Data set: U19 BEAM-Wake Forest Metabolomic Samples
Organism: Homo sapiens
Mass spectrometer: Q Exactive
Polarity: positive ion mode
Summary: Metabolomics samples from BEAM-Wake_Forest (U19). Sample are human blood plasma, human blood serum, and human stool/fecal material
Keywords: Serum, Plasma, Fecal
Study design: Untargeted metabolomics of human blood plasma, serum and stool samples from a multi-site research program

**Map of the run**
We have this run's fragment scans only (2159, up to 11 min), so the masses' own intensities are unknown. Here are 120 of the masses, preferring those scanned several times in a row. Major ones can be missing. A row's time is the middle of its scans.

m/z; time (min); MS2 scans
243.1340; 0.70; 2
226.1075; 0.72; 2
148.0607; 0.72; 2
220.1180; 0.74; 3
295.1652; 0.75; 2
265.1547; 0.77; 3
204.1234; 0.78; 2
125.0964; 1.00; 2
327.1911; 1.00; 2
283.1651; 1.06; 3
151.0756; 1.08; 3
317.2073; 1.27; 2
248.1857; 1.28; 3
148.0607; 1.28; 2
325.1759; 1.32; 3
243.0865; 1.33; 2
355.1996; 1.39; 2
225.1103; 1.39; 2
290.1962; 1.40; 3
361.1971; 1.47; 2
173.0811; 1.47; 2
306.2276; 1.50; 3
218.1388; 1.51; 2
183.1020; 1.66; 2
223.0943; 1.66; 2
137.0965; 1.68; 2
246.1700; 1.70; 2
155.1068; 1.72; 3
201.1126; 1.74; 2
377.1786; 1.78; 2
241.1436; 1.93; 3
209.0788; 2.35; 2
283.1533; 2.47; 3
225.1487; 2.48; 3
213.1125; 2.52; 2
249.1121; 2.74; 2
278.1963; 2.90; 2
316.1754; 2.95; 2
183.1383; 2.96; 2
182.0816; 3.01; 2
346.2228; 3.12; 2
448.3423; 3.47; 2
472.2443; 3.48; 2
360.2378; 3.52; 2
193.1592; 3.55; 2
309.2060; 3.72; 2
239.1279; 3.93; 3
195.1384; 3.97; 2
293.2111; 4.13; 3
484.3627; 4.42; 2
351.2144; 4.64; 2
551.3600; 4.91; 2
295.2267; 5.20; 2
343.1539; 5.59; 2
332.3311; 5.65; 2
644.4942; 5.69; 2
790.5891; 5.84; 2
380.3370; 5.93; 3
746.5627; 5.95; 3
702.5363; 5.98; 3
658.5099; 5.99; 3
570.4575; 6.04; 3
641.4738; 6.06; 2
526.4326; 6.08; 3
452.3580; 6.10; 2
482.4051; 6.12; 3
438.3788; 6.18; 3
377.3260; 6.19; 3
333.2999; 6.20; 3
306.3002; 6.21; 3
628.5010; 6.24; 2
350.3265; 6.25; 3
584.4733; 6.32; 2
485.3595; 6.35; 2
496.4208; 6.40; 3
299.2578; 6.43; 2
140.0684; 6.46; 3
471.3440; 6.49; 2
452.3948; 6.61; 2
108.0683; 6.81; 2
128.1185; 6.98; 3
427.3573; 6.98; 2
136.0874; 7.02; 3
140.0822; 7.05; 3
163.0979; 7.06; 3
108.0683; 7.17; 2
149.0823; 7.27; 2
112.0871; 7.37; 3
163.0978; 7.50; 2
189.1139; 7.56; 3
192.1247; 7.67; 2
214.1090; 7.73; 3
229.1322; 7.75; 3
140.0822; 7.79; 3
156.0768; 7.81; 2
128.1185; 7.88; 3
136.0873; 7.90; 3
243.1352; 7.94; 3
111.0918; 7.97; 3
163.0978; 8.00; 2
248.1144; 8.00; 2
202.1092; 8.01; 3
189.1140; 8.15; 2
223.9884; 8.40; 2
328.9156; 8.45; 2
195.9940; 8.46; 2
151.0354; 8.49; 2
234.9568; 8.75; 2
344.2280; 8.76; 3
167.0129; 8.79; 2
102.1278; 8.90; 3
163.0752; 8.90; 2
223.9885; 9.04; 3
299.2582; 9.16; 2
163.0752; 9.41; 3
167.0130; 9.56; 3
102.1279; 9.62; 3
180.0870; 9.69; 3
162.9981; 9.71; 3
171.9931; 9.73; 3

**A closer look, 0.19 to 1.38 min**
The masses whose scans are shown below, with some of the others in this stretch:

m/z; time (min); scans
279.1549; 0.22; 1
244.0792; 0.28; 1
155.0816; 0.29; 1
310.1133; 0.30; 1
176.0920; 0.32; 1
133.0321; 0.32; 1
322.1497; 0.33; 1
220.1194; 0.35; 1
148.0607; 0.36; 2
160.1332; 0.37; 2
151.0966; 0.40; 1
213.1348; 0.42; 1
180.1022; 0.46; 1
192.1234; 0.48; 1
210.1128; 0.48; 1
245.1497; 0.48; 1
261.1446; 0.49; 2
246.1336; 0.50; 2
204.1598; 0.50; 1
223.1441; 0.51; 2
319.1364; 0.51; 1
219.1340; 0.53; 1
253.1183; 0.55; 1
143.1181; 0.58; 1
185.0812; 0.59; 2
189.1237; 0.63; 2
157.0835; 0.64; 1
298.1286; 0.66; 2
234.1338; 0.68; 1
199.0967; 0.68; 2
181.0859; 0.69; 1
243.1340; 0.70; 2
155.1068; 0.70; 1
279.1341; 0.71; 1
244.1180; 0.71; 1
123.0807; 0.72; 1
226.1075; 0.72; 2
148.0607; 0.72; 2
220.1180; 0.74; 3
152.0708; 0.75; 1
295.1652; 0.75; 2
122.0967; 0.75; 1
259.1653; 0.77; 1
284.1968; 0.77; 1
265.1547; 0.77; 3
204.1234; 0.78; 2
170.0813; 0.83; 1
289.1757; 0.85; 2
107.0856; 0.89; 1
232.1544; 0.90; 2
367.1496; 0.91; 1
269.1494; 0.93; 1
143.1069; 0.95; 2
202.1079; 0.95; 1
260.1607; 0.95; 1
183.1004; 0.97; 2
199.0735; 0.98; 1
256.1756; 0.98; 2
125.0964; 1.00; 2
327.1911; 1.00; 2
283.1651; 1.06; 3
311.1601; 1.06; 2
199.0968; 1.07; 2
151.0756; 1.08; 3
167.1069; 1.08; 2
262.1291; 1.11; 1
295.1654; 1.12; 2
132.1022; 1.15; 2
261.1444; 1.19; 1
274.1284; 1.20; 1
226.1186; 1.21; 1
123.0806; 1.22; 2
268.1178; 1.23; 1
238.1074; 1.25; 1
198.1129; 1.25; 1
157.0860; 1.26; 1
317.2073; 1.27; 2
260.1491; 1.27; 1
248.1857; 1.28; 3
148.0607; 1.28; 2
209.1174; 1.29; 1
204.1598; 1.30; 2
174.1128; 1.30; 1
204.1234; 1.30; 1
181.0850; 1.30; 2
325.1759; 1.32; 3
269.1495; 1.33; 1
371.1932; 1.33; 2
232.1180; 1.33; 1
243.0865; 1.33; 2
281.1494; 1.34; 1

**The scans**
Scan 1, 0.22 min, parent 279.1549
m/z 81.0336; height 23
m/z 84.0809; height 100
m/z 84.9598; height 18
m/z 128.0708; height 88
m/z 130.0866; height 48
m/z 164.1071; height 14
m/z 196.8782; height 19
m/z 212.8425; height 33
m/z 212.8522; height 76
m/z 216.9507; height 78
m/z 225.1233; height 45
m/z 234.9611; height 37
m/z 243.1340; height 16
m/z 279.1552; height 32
Likely formula C11H22N2O6 ([M+H]+, ion C11H23N2O6+). Class: Carboxylic acids and derivatives.
Ranked candidates for C11H22N2O6 [M+H]+: NC(CCCCNCC(=O)C(O)C(O)CO)C(=O)O 0.44; NC(CCCCNCC1(O)OCC(O)C1O)C(=O)O 0.07; other 0.49
Peaks: 279.1552: C11H23N2O6+ precursor; 243.1340: C11H19N2O4+ (loss of 2 H2O); 225.1233: C11H17N2O3+ (loss of 3 H2O); 164.1071: C10H14NO+; 130.0866: C6H12NO2+; 128.0708: C6H10NO2+; 84.0809: C5H10N+; 81.0336: C5H5O+

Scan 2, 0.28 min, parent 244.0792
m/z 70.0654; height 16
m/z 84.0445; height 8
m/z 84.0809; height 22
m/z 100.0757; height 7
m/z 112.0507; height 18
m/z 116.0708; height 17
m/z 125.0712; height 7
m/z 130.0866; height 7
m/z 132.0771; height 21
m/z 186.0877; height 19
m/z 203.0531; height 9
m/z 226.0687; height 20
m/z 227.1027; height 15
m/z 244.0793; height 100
Best ion formula, uncertain: C8H15NNaO6+.

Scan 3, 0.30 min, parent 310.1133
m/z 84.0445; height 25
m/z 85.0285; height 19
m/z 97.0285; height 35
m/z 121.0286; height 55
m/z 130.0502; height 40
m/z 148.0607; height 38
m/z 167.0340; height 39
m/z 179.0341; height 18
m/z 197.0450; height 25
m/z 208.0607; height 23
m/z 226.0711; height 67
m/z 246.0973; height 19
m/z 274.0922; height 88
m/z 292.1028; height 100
Tentatively N-acetylneuraminate, CC(=O)NC1C(O)CC(O)(C(=O)O)OC1C(O)C(O)CO (C11H19NO9, [M+H]+). Class: Organooxygen compounds.
Ranked candidates for C11H19NO9 [M+H]+: N-acetylneuraminate, CC(=O)NC1C(O)CC(O)(C(=O)O)OC1C(O)C(O)CO 0.61; Aceneuramic acid, CC(=O)NC(C(O)CC(=O)C(=O)O)C(O)C(O)C(O)CO 0.08; CC(=O)NC(C(O)C(O)CO)C1OC(O)(C(=O)O)CC1O 0.04; CC(=O)NC1C(O)CC2(OC1C(O)C(O)CO)OC2(O)O 0.03; other 0.24
Peaks: 292.1028: C11H18NO8+ (loss of H2O); 274.0922: C11H16NO7+ (loss of 2 H2O); 246.0973: C10H16NO6+ (loss of CH2O2 + H2O); 226.0711: C10H12NO5+; 208.0607: C10H10NO4+; 197.0450: C9H9O5+; 179.0341: C9H7O4+; 167.0340: C8H7O4+; 148.0607: C5H10NO4+; 130.0502: C5H8NO3+; 121.0286: C7H5O2+; 97.0285: C5H5O2+; 85.0285: C4H5O2+; 84.0445: C4H6NO+

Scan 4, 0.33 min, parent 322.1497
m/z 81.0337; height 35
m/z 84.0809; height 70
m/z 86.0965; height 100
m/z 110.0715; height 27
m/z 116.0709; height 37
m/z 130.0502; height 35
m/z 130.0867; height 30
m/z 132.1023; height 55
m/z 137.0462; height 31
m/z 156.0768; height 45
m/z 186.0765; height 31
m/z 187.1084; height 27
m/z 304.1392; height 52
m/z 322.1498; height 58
Likely formula C13H23NO8 ([M+H]+, ion C13H24NO8+).
Peaks: 322.1498: C13H24NO8+ precursor; 304.1392: C13H22NO7+ (loss of H2O); 186.0765: C8H12NO4+; 132.1023: C6H14NO2+; 130.0867: C6H12NO2+; 130.0502: C5H8NO3+; 116.0709: C5H10NO2+; 86.0965: C5H12N+; 84.0809: C5H10N+; 81.0337: C5H5O+

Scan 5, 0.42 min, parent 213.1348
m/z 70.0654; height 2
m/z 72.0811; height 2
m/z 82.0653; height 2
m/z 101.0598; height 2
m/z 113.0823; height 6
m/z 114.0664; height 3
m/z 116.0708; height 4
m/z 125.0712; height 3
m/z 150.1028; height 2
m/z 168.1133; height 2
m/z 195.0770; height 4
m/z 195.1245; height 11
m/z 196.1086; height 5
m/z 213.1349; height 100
Likely formula C9H16N4O2 ([M+H]+, ion C9H17N4O2+).
Peaks: 213.1349: C9H17N4O2+ precursor; 196.1086: C9H14N3O2+ (loss of NH3); 195.1245: C9H15N4O+ (loss of H2O); 168.1133: C8H14N3O+ (loss of CH3NO); 150.1028: C8H12N3+ (loss of CH5NO2); 125.0712: C6H9N2O+ (loss of C3H8N2O); 116.0708: C5H10NO2+ (loss of C4H7N3); 114.0664: C4H8N3O+ (loss of C5H9NO); 113.0823: C4H9N4+; 101.0598: C5H9O2+; 82.0653: C5H8N+; 72.0811: C4H10N+; 70.0654: C4H8N+

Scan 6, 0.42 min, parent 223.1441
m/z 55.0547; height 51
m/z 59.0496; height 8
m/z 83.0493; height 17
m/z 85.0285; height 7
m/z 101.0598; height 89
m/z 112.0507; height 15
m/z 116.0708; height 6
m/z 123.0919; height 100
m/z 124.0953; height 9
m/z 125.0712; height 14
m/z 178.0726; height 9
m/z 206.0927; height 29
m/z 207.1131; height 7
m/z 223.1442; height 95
The ion is C12H19N2O2+.
Peaks: 223.1442: C12H19N2O2+ precursor; 207.1131: C11H15N2O2+ (loss of CH4); 125.0712: C6H9N2O+ (loss of C6H10O); 123.0919: C7H11N2+; 116.0708: C5H10NO2+; 101.0598: C5H9O2+; 85.0285: C4H5O2+; 83.0493: C5H7O+; 59.0496: C3H7O+; 55.0547: C4H7+

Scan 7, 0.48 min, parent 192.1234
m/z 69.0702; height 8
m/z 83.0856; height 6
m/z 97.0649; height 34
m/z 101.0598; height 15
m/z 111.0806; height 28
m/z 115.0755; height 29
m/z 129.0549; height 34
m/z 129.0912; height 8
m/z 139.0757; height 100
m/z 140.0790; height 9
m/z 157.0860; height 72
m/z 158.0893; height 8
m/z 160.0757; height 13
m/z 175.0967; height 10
Likely formula C8H14O4 ([M+NH4]+, ion C8H18NO4+).
Peaks: 175.0967: C8H15O4+ (loss of NH3); 157.0860: C8H13O3+ (loss of H2O + NH3); 139.0757: C8H11O2+ (loss of 2 H2O + NH3); 129.0912: C7H13O2+ (loss of CH5NO2); 129.0549: C6H9O3+; 115.0755: C6H11O2+ (loss of C2H7NO2); 111.0806: C7H11O+; 101.0598: C5H9O2+ (loss of C3H9NO2); 97.0649: C6H9O+; 83.0856: C6H11+; 69.0702: C5H9+

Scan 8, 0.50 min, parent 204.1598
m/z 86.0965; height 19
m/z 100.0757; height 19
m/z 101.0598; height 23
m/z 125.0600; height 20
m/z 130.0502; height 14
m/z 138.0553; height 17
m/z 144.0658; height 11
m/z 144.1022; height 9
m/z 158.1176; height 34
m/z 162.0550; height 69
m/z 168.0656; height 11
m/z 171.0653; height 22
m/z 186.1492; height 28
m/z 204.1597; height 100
Best ion formula, uncertain: C10H22NO3+. This scan alone may not settle the call.

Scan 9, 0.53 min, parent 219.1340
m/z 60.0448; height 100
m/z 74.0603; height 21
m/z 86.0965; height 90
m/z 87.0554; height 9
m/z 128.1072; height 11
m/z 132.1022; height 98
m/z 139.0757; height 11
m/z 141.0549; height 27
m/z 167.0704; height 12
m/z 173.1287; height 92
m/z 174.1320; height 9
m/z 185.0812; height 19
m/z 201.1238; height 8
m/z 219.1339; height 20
Likely formula C9H18N2O4 ([M+H]+, ion C9H19N2O4+). Class: Carboxylic acids and derivatives.
Ranked candidates for C9H18N2O4 [M+H]+: Ser-Ile, CCC(C)C(NC(=O)C(N)CO)C(=O)O 0.06; Serylleucine, CC(C)CC(NC(=O)C(N)CO)C(=O)O 0.05; other 0.89
Peaks: 219.1339: C9H19N2O4+ precursor; 201.1238: C9H17N2O3+ (loss of H2O); 173.1287: C8H17N2O2+ (loss of CH2O2); 141.0549: C7H9O3+; 139.0757: C8H11O2+; 132.1022: C6H14NO2+ (loss of C3H5NO2); 128.1072: C7H14NO+ (loss of C2H5NO3); 87.0554: C3H7N2O+; 86.0965: C5H12N+; 74.0603: C3H8NO+; 60.0448: C2H6NO+

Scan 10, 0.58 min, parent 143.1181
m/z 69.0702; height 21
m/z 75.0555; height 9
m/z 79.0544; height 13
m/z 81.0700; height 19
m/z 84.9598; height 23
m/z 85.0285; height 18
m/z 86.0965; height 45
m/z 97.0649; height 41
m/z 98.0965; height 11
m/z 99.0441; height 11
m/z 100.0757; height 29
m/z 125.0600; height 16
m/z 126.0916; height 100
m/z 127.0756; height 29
The ion is C7H15N2O+.
Peaks: 126.0916: C7H12NO+ (loss of NH3); 100.0757: C5H10NO+ (loss of C2H5N); 98.0965: C6H12N+ (loss of CH3NO); 97.0649: C6H9O+ (loss of CH6N2); 86.0965: C5H12N+ (loss of C2H3NO); 81.0700: C6H9+ (loss of CH6N2O); 79.0544: C6H7+; 75.0555: C2H7N2O+ (loss of C5H8); 69.0702: C5H9+ (loss of C2H6N2O)

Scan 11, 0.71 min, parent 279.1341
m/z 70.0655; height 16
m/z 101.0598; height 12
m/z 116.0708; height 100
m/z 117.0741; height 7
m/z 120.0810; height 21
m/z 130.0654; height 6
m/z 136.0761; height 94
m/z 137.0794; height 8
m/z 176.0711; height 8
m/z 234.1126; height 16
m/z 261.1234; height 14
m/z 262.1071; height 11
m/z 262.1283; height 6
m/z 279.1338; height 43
C14H18N2O4, [M+H]+: tyrosyl-proline or an isomer (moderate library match). NC(Cc1ccc(O)cc1)C(=O)N1CCCC1C(=O)O. Compound class: Organic acids and derivatives / Carboxylic acids and derivatives.
Peaks: 279.1338: C14H19N2O4+ precursor; 262.1071: C14H16NO4+ (loss of NH3); 234.1126: C13H16NO3+ (loss of CH3NO); 176.0711: C10H10NO2+; 136.0761: C8H10NO+; 130.0654: C9H8N+; 120.0810: C8H10N+; 116.0708: C5H10NO2+; 70.0655: C4H8N+

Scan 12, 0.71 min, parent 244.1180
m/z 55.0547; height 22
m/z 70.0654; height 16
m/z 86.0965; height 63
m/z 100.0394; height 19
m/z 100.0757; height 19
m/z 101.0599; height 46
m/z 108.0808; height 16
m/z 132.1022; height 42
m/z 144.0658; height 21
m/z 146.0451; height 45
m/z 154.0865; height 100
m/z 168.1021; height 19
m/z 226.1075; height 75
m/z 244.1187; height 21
The ion is C11H18NO5+.
Peaks: 244.1187: C11H18NO5+ precursor; 226.1075: C11H16NO4+ (loss of H2O); 168.1021: C9H14NO2+ (loss of C2H4O3); 154.0865: C8H12NO2+ (loss of C3H6O3); 146.0451: C5H8NO4+ (loss of C6H10O); 144.0658: C6H10NO3+; 132.1022: C6H14NO2+; 108.0808: C7H10N+; 101.0599: C5H9O2+; 100.0757: C5H10NO+; 100.0394: C4H6NO2+; 86.0965: C5H12N+; 70.0654: C4H8N+; 55.0547: C4H7+

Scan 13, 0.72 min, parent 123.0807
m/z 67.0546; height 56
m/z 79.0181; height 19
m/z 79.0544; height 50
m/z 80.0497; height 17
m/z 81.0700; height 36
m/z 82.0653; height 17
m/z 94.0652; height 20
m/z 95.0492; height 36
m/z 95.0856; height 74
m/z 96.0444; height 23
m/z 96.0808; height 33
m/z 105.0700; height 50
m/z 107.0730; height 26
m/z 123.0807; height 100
The ion is C8H11O+.
Peaks: 123.0807: C8H11O+ precursor; 105.0700: C8H9+ (loss of H2O); 95.0856: C7H11+ (loss of CO); 95.0492: C6H7O+ (loss of C2H4); 81.0700: C6H9+ (loss of C2H2O); 79.0544: C6H7+ (loss of C2H4O); 79.0181: C5H3O+ (loss of C3H8); 67.0546: C5H7+ (loss of C3H4O)

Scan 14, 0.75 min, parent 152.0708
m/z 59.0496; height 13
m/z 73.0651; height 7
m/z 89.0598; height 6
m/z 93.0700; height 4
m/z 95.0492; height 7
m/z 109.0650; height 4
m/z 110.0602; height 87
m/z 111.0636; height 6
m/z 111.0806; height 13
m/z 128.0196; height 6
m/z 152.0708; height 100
The ion is C8H10NO2+.
Peaks: 152.0708: C8H10NO2+ precursor; 110.0602: C6H8NO+ (loss of C2H2O); 109.0650: C7H9O+ (loss of HNCO); 95.0492: C6H7O+ (loss of C2H3NO); 93.0700: C7H9+ (loss of CHNO2); 59.0496: C3H7O+ (loss of C5H3NO)

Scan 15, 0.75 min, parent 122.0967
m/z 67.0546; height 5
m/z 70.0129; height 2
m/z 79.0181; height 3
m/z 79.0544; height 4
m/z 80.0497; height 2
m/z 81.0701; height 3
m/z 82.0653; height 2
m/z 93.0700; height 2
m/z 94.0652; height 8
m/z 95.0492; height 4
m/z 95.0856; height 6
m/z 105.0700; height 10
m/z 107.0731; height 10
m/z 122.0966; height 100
The ion is C8H12N+.
Peaks: 122.0966: C8H12N+ precursor; 107.0731: C7H9N+•; 105.0700: C8H9+ (loss of NH3); 95.0856: C7H11+ (loss of HCN); 94.0652: C6H8N+ (loss of C2H4); 93.0700: C7H9+ (loss of CH3N); 82.0653: C5H8N+ (loss of C3H4); 81.0701: C6H9+ (loss of C2H3N); 80.0497: C5H6N+ (loss of C3H6); 79.0544: C6H7+ (loss of C2H5N); 67.0546: C5H7+ (loss of C3H5N)

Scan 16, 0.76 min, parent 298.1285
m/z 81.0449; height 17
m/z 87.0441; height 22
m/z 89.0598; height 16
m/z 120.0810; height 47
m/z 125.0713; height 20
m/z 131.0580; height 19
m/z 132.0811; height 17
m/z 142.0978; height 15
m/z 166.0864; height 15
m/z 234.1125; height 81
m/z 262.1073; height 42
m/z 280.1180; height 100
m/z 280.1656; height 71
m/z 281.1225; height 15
Likely formula C14H19NO6 ([M+H]+, ion C14H20NO6+).
Ranked candidates for C14H19NO6 [M+H]+: O=C(O)C(Cc1ccccc1)NCC1(O)OCC(O)C1O 0.08; O=C(O)C(Cc1ccccc1)NCC(=O)C(O)C(O)CO 0.06; other 0.86
Peaks: 280.1180: C14H18NO5+ (loss of H2O); 262.1073: C14H16NO4+ (loss of 2 H2O); 234.1125: C13H16NO3+ (loss of CH2O2 + H2O); 166.0864: C9H12NO2+; 132.0811: C9H10N+; 120.0810: C8H10N+; 89.0598: C4H9O2+; 87.0441: C4H7O2+

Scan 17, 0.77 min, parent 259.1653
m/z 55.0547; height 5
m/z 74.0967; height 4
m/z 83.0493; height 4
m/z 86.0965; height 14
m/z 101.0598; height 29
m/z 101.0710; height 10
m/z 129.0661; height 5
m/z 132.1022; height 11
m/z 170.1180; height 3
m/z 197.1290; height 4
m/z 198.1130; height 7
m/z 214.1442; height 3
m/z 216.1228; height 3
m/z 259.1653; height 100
The ion is C12H23N2O4+.
Peaks: 259.1653: C12H23N2O4+ precursor; 216.1228: C10H18NO4+ (loss of C2H5N); 214.1442: C11H20NO3+ (loss of CH3NO); 198.1130: C10H16NO3+ (loss of C2H7NO); 197.1290: C10H17N2O2+ (loss of C2H6O2); 170.1180: C9H16NO2+ (loss of C3H7NO2); 132.1022: C6H14NO2+; 129.0661: C5H9N2O2+; 101.0710: C4H9N2O+; 101.0598: C5H9O2+; 86.0965: C5H12N+; 83.0493: C5H7O+; 74.0967: C4H12N+; 55.0547: C4H7+

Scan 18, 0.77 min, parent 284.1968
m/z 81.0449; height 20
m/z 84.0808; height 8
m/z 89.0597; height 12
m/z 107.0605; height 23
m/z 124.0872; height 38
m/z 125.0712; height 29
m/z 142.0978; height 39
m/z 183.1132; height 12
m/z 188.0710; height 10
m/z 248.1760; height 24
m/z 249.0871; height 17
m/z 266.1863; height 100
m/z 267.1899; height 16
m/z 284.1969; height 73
Likely formula C14H25N3O3 ([M+H]+, ion C14H26N3O3+).
Peaks: 284.1969: C14H26N3O3+ precursor; 266.1863: C14H24N3O2+ (loss of H2O); 248.1760: C14H22N3O+ (loss of 2 H2O); 183.1132: C9H15N2O2+; 142.0978: C6H12N3O+; 125.0712: C6H9N2O+; 124.0872: C6H10N3+; 107.0605: C6H7N2+; 84.0808: C5H10N+; 81.0449: C4H5N2+

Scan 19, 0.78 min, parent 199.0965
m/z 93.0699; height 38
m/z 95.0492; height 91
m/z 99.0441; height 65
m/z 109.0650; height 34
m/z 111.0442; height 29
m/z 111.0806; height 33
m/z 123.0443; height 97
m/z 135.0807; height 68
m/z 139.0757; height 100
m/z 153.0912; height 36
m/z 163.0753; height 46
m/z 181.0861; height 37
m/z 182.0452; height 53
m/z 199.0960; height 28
Level 4: C10H15O4+.
Peaks: 199.0960: C10H15O4+ precursor; 181.0861: C10H13O3+ (loss of H2O); 163.0753: C10H11O2+ (loss of 2 H2O); 153.0912: C9H13O2+ (loss of CH2O2); 139.0757: C8H11O2+ (loss of C2H4O2); 135.0807: C9H11O+ (loss of CH2O2 + H2O); 123.0443: C7H7O2+ (loss of C3H8O2); 111.0806: C7H11O+ (loss of C3H4O3); 111.0442: C6H7O2+ (loss of C4H8O2); 109.0650: C7H9O+ (loss of C3H6O3); 99.0441: C5H7O2+; 95.0492: C6H7O+; 93.0699: C7H9+

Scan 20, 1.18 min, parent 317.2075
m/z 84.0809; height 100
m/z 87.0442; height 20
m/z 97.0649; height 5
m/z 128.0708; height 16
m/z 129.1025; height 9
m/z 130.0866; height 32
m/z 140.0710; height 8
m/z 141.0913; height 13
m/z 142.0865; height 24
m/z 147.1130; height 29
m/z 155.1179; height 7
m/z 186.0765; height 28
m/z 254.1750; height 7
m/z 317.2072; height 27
Likely formula C15H28N2O5 ([M+H]+, ion C15H29N2O5+).
Ranked candidates for C15H28N2O5 [M+H]+: 9-[[(5S)-5-amino-5-carboxypentyl]amino]-9-oxononanoic acid, NC(CCCCNC(=O)CCCCCCCC(=O)O)C(=O)O 0.13; 9-[[(1S)-5-amino-1-carboxypentyl]amino]-9-oxononanoic acid, NCCCCC(NC(=O)CCCCCCCC(=O)O)C(=O)O (in silico) 0.04; other 0.83
Peaks: 317.2072: C15H29N2O5+ precursor; 254.1750: C14H24NO3+ (loss of CH5NO2); 186.0765: C8H12NO4+; 155.1179: C8H15N2O+; 147.1130: C6H15N2O2+; 142.0865: C7H12NO2+; 141.0913: C8H13O2+; 140.0710: C7H10NO2+; 130.0866: C6H12NO2+; 129.1025: C6H13N2O+; 128.0708: C6H10NO2+; 97.0649: C6H9O+; 87.0442: C4H7O2+; 84.0809: C5H10N+

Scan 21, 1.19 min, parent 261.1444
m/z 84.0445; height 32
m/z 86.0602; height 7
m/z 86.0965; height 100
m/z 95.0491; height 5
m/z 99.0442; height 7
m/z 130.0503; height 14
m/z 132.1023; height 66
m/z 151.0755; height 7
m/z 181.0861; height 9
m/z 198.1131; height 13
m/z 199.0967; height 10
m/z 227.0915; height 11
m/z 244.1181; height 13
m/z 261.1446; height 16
Level 3: C11H20N2O5 | [M+H]+ | gamma-Glutamylleucine or isomer | CC(C)CC(N=C(O)CCC(N)C(=O)O)C(=O)O.
Peaks: 261.1446: C11H21N2O5+ precursor; 244.1181: C11H18NO5+ (loss of NH3); 198.1131: C10H16NO3+ (loss of CH5NO2); 132.1023: C6H14NO2+; 130.0503: C5H8NO3+; 86.0965: C5H12N+; 86.0602: C4H8NO+; 84.0445: C4H6NO+

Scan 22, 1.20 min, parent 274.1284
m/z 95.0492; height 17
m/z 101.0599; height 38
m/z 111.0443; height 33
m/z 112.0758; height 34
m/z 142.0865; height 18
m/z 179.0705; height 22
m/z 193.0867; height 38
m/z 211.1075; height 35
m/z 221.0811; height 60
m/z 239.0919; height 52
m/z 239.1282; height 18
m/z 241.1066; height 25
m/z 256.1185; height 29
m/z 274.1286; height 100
The ion is C12H20NO6+.
Peaks: 274.1286: C12H20NO6+ precursor; 256.1185: C12H18NO5+ (loss of H2O); 239.0919: C12H15O5+ (loss of H2O + NH3); 221.0811: C12H13O4+ (loss of 2 H2O + NH3); 193.0867: C11H13O3+; 179.0705: C10H11O3+; 142.0865: C7H12NO2+; 112.0758: C6H10NO+; 111.0443: C6H7O2+; 101.0599: C5H9O2+; 95.0492: C6H7O+

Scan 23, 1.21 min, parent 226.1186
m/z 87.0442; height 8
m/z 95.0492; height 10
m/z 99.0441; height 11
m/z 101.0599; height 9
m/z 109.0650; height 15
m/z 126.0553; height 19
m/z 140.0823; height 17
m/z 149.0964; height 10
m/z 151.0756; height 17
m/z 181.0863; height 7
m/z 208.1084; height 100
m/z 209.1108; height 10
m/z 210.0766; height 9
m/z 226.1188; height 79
Likely formula C10H15N3O3 ([M+H]+, ion C10H16N3O3+).
Peaks: 226.1188: C10H16N3O3+ precursor; 208.1084: C10H14N3O2+ (loss of H2O); 151.0756: C9H11O2+ (loss of CH5N3O); 140.0823: C6H10N3O+ (loss of C4H6O2); 126.0553: C6H8NO2+; 109.0650: C7H9O+; 101.0599: C5H9O2+; 99.0441: C5H7O2+; 95.0492: C6H7O+; 87.0442: C4H7O2+

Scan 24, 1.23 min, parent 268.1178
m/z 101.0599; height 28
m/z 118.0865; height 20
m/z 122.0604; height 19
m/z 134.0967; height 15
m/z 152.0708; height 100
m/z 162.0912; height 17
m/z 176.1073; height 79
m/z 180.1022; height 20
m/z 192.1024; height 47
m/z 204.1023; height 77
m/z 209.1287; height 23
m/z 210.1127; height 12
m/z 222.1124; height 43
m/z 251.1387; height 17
Likely formula C13H17NO5 ([M+H]+, ion C13H18NO5+).
Peaks: 222.1124: C12H16NO3+ (loss of CH2O2); 210.1127: C11H16NO3+ (loss of C2H2O2); 204.1023: C12H14NO2+ (loss of CH2O2 + H2O); 192.1024: C11H14NO2+ (loss of C2H4O3); 180.1022: C10H14NO2+ (loss of C3H4O3); 176.1073: C11H14NO+ (loss of C2H4O4); 162.0912: C10H12NO+; 152.0708: C8H10NO2+; 134.0967: C9H12N+; 122.0604: C7H8NO+; 118.0865: C5H12NO2+; 101.0599: C5H9O2+

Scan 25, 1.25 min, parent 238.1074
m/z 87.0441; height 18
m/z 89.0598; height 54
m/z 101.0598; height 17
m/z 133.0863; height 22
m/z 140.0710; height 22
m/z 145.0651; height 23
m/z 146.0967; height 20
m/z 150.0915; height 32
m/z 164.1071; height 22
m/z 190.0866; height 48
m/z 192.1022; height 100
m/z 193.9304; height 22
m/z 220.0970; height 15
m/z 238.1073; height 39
The ion is C12H16NO4+.
Peaks: 238.1073: C12H16NO4+ precursor; 220.0970: C12H14NO3+ (loss of H2O); 192.1022: C11H14NO2+ (loss of CH2O2); 190.0866: C11H12NO2+ (loss of CH4O2); 164.1071: C10H14NO+ (loss of C2H2O3); 150.0915: C9H12NO+ (loss of C3H4O3); 146.0967: C10H12N+ (loss of C2H4O4); 145.0651: C10H9O+ (loss of C2H7NO3); 140.0710: C7H10NO2+ (loss of C5H6O2); 133.0863: C6H13O3+; 101.0598: C5H9O2+; 89.0598: C4H9O2+; 87.0441: C4H7O2+

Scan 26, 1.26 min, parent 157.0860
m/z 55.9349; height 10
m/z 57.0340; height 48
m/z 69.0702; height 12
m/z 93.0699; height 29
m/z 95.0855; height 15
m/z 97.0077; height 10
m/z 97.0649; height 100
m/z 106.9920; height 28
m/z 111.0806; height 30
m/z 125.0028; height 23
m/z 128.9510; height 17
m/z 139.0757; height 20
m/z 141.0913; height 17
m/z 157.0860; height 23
The ion is C8H13O3+.
Peaks: 157.0860: C8H13O3+ precursor; 139.0757: C8H11O2+ (loss of H2O); 111.0806: C7H11O+ (loss of CH2O2); 97.0649: C6H9O+ (loss of C2H4O2); 95.0855: C7H11+ (loss of CH2O3); 93.0699: C7H9+ (loss of CH2O2 + H2O); 69.0702: C5H9+ (loss of C3H4O3); 57.0340: C3H5O+

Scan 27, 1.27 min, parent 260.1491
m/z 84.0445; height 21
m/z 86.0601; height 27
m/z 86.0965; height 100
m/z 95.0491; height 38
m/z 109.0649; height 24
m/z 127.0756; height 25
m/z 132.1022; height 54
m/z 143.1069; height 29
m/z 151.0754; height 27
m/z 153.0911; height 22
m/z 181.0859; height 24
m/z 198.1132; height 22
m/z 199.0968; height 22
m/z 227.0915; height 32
Likely formula C12H21NO5 ([M+H]+, ion C12H22NO5+). Class: Carboxylic acids and derivatives.
Peaks: 199.0968: C10H15O4+ (loss of C2H7NO); 198.1132: C10H16NO3+ (loss of C2H6O2); 181.0859: C10H13O3+; 153.0911: C9H13O2+; 151.0754: C9H11O2+; 143.1069: C8H15O2+; 132.1022: C6H14NO2+; 127.0756: C7H11O2+; 109.0649: C7H9O+; 95.0491: C6H7O+; 86.0965: C5H12N+; 86.0601: C4H8NO+; 84.0445: C4H6NO+

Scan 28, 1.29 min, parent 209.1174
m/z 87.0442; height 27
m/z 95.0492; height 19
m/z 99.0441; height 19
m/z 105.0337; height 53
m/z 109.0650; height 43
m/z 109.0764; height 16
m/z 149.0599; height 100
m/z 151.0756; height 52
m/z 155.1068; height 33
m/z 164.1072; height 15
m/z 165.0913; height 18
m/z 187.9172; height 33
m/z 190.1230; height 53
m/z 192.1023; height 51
The ion is C12H17O3+.
Peaks: 165.0913: C10H13O2+ (loss of C2H4O); 155.1068: C9H15O2+ (loss of C3H2O); 151.0756: C9H11O2+ (loss of C3H6O); 149.0599: C9H9O2+ (loss of C3H8O); 109.0650: C7H9O+; 105.0337: C7H5O+; 99.0441: C5H7O2+; 95.0492: C6H7O+; 87.0442: C4H7O2+

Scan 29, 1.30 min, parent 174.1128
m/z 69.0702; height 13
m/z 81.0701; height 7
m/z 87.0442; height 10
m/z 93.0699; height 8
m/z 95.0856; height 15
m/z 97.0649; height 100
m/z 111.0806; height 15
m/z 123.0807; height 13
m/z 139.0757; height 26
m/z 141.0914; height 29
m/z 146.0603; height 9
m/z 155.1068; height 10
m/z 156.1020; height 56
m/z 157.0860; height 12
The ion is C8H16NO3+.
Peaks: 157.0860: C8H13O3+ (loss of NH3); 156.1020: C8H14NO2+ (loss of H2O); 139.0757: C8H11O2+ (loss of H2O + NH3); 111.0806: C7H11O+ (loss of CH5NO2); 97.0649: C6H9O+ (loss of C2H7NO2); 95.0856: C7H11+ (loss of CH5NO3); 93.0699: C7H9+; 87.0442: C4H7O2+ (loss of C4H9NO); 81.0701: C6H9+ (loss of C2H7NO3); 69.0702: C5H9+

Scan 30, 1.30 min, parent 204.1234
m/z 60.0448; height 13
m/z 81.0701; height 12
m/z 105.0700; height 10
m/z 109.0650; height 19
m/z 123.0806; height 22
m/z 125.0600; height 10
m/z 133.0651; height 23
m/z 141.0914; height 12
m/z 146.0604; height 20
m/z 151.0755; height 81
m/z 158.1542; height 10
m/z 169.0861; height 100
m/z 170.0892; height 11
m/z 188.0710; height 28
The ion is C9H18NO4+.
Peaks: 169.0861: C9H13O3+ (loss of H2O + NH3); 151.0755: C9H11O2+ (loss of 2 H2O + NH3); 141.0914: C8H13O2+ (loss of CH5NO2); 133.0651: C9H9O+; 125.0600: C7H9O2+; 123.0806: C8H11O+; 109.0650: C7H9O+; 105.0700: C8H9+; 81.0701: C6H9+

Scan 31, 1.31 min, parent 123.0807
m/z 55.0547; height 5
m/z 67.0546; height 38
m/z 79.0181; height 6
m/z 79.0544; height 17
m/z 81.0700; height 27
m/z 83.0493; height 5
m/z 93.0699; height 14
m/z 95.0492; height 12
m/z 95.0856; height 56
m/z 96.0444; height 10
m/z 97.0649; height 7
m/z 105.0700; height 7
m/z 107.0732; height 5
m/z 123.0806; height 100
The ion is C8H11O+.
Peaks: 123.0806: C8H11O+ precursor; 105.0700: C8H9+ (loss of H2O); 97.0649: C6H9O+ (loss of C2H2); 95.0856: C7H11+ (loss of CO); 95.0492: C6H7O+ (loss of C2H4); 93.0699: C7H9+ (loss of CH2O); 83.0493: C5H7O+ (loss of C3H4); 81.0700: C6H9+ (loss of C2H2O); 79.0544: C6H7+ (loss of C2H4O); 79.0181: C5H3O+ (loss of C3H8); 67.0546: C5H7+ (loss of C3H4O); 55.0547: C4H7+ (loss of C4H4O)

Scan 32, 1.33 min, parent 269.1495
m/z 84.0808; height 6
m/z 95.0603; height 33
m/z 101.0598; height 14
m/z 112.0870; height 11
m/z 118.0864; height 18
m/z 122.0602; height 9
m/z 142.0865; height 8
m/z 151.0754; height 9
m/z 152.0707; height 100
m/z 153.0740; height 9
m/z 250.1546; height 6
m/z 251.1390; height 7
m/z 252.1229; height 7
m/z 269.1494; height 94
Likely formula C13H20N2O4 ([M+H]+, ion C13H21N2O4+).
Ranked candidates for C13H20N2O4 [M+H]+: Cc1ncc(CO)c(CNC(C(=O)O)C(C)C)c1O 0.39; other 0.61
Peaks: 269.1494: C13H21N2O4+ precursor; 252.1229: C13H18NO4+ (loss of NH3); 251.1390: C13H19N2O3+ (loss of H2O); 152.0707: C8H10NO2+; 151.0754: C9H11O2+; 142.0865: C7H12NO2+; 122.0602: C7H8NO+; 118.0864: C5H12NO2+; 101.0598: C5H9O2+; 95.0603: C5H7N2+; 84.0808: C5H10N+

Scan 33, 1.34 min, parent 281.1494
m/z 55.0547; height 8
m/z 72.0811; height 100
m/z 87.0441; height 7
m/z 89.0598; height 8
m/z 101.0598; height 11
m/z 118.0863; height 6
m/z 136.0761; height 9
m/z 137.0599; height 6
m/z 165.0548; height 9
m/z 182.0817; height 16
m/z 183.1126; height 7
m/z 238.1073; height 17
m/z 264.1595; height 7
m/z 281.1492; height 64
The ion is C14H21N2O4+. Class: Carboxylic acids and derivatives.
Peaks: 281.1492: C14H21N2O4+ precursor; 238.1073: C12H16NO4+ (loss of C2H5N); 183.1126: C9H15N2O2+ (loss of C5H6O2); 182.0817: C9H12NO3+ (loss of C5H9NO); 165.0548: C9H9O3+; 137.0599: C8H9O2+; 136.0761: C8H10NO+; 118.0863: C5H12NO2+; 101.0598: C5H9O2+; 87.0441: C4H7O2+; 72.0811: C4H10N+; 55.0547: C4H7+

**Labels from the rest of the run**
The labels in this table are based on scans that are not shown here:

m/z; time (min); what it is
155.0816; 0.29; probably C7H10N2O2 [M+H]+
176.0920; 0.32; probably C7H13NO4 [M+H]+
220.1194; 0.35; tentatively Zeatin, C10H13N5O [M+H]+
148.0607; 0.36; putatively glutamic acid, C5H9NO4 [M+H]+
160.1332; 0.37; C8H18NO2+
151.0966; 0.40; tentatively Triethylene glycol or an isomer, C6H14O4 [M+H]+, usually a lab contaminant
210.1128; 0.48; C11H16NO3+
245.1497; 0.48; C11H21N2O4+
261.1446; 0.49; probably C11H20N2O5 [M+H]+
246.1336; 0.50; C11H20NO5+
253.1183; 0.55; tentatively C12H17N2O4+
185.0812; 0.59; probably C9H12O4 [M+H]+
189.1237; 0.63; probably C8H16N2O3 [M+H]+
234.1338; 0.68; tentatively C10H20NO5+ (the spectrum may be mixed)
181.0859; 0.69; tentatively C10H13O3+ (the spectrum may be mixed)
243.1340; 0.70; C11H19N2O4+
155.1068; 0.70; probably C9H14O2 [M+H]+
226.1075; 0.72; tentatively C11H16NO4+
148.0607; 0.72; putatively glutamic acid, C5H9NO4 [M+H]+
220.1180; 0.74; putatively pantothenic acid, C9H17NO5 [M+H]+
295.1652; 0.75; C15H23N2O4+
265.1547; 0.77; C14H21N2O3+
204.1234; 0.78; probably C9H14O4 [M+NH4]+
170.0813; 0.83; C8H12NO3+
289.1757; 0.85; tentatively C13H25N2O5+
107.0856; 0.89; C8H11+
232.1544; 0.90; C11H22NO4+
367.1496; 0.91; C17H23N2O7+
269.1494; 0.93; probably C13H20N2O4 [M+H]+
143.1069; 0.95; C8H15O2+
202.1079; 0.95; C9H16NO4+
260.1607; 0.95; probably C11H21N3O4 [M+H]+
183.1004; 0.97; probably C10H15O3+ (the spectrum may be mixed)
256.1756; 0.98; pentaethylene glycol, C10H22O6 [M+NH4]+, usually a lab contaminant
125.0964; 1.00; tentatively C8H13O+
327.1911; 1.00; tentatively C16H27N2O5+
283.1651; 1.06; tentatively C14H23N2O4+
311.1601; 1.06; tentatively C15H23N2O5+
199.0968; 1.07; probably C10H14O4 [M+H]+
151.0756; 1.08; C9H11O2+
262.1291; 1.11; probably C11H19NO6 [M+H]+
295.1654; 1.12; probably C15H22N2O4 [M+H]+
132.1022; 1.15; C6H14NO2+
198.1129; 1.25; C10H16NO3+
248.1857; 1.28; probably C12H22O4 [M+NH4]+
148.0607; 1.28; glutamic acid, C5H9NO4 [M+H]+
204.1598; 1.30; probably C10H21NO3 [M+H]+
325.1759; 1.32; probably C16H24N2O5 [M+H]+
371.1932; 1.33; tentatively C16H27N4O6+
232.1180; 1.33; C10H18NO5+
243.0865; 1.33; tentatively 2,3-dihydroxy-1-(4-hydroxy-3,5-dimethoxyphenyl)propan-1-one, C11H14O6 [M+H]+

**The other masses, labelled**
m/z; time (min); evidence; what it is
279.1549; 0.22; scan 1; probably C11H22N2O6 [M+H]+
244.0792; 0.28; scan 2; tentatively C8H15NNaO6+
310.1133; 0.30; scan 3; tentatively N-acetylneuraminate, C11H19NO9 [M+H]+
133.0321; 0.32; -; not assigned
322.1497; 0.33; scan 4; probably C13H23NO8 [M+H]+
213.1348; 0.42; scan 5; probably C9H16N4O2 [M+H]+
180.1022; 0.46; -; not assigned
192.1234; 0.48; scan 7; probably C8H14O4 [M+NH4]+
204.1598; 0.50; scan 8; tentatively C10H22NO3+
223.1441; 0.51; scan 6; C12H19N2O2+
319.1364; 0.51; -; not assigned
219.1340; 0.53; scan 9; probably C9H18N2O4 [M+H]+
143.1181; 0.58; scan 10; C7H15N2O+
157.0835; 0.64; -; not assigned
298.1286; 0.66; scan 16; probably C14H19NO6 [M+H]+
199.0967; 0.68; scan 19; C10H15O4+
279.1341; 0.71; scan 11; tentatively tyrosyl-proline or an isomer, C14H18N2O4 [M+H]+
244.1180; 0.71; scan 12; C11H18NO5+
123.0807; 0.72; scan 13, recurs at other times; C8H11O+ (perhaps background, or a peak's tail)
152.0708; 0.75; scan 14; C8H10NO2+
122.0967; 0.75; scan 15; C8H12N+
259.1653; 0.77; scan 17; C12H23N2O4+
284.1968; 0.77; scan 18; probably C14H25N3O3 [M+H]+
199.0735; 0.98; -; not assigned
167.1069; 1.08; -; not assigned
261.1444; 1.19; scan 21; tentatively gamma-Glutamylleucine or an isomer, C11H20N2O5 [M+H]+
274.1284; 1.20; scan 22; C12H20NO6+
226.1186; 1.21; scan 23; probably C10H15N3O3 [M+H]+
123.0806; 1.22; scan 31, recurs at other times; C8H11O+ (perhaps background, or a peak's tail)
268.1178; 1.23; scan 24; probably C13H17NO5 [M+H]+
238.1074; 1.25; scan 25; C12H16NO4+
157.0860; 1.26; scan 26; C8H13O3+
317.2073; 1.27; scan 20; probably C15H28N2O5 [M+H]+
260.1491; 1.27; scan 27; probably C12H21NO5 [M+H]+
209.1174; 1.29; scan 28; C12H17O3+
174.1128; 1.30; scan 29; C8H16NO3+
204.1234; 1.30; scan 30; C9H18NO4+
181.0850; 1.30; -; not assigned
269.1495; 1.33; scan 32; probably C13H20N2O4 [M+H]+
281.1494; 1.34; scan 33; C14H21N2O4+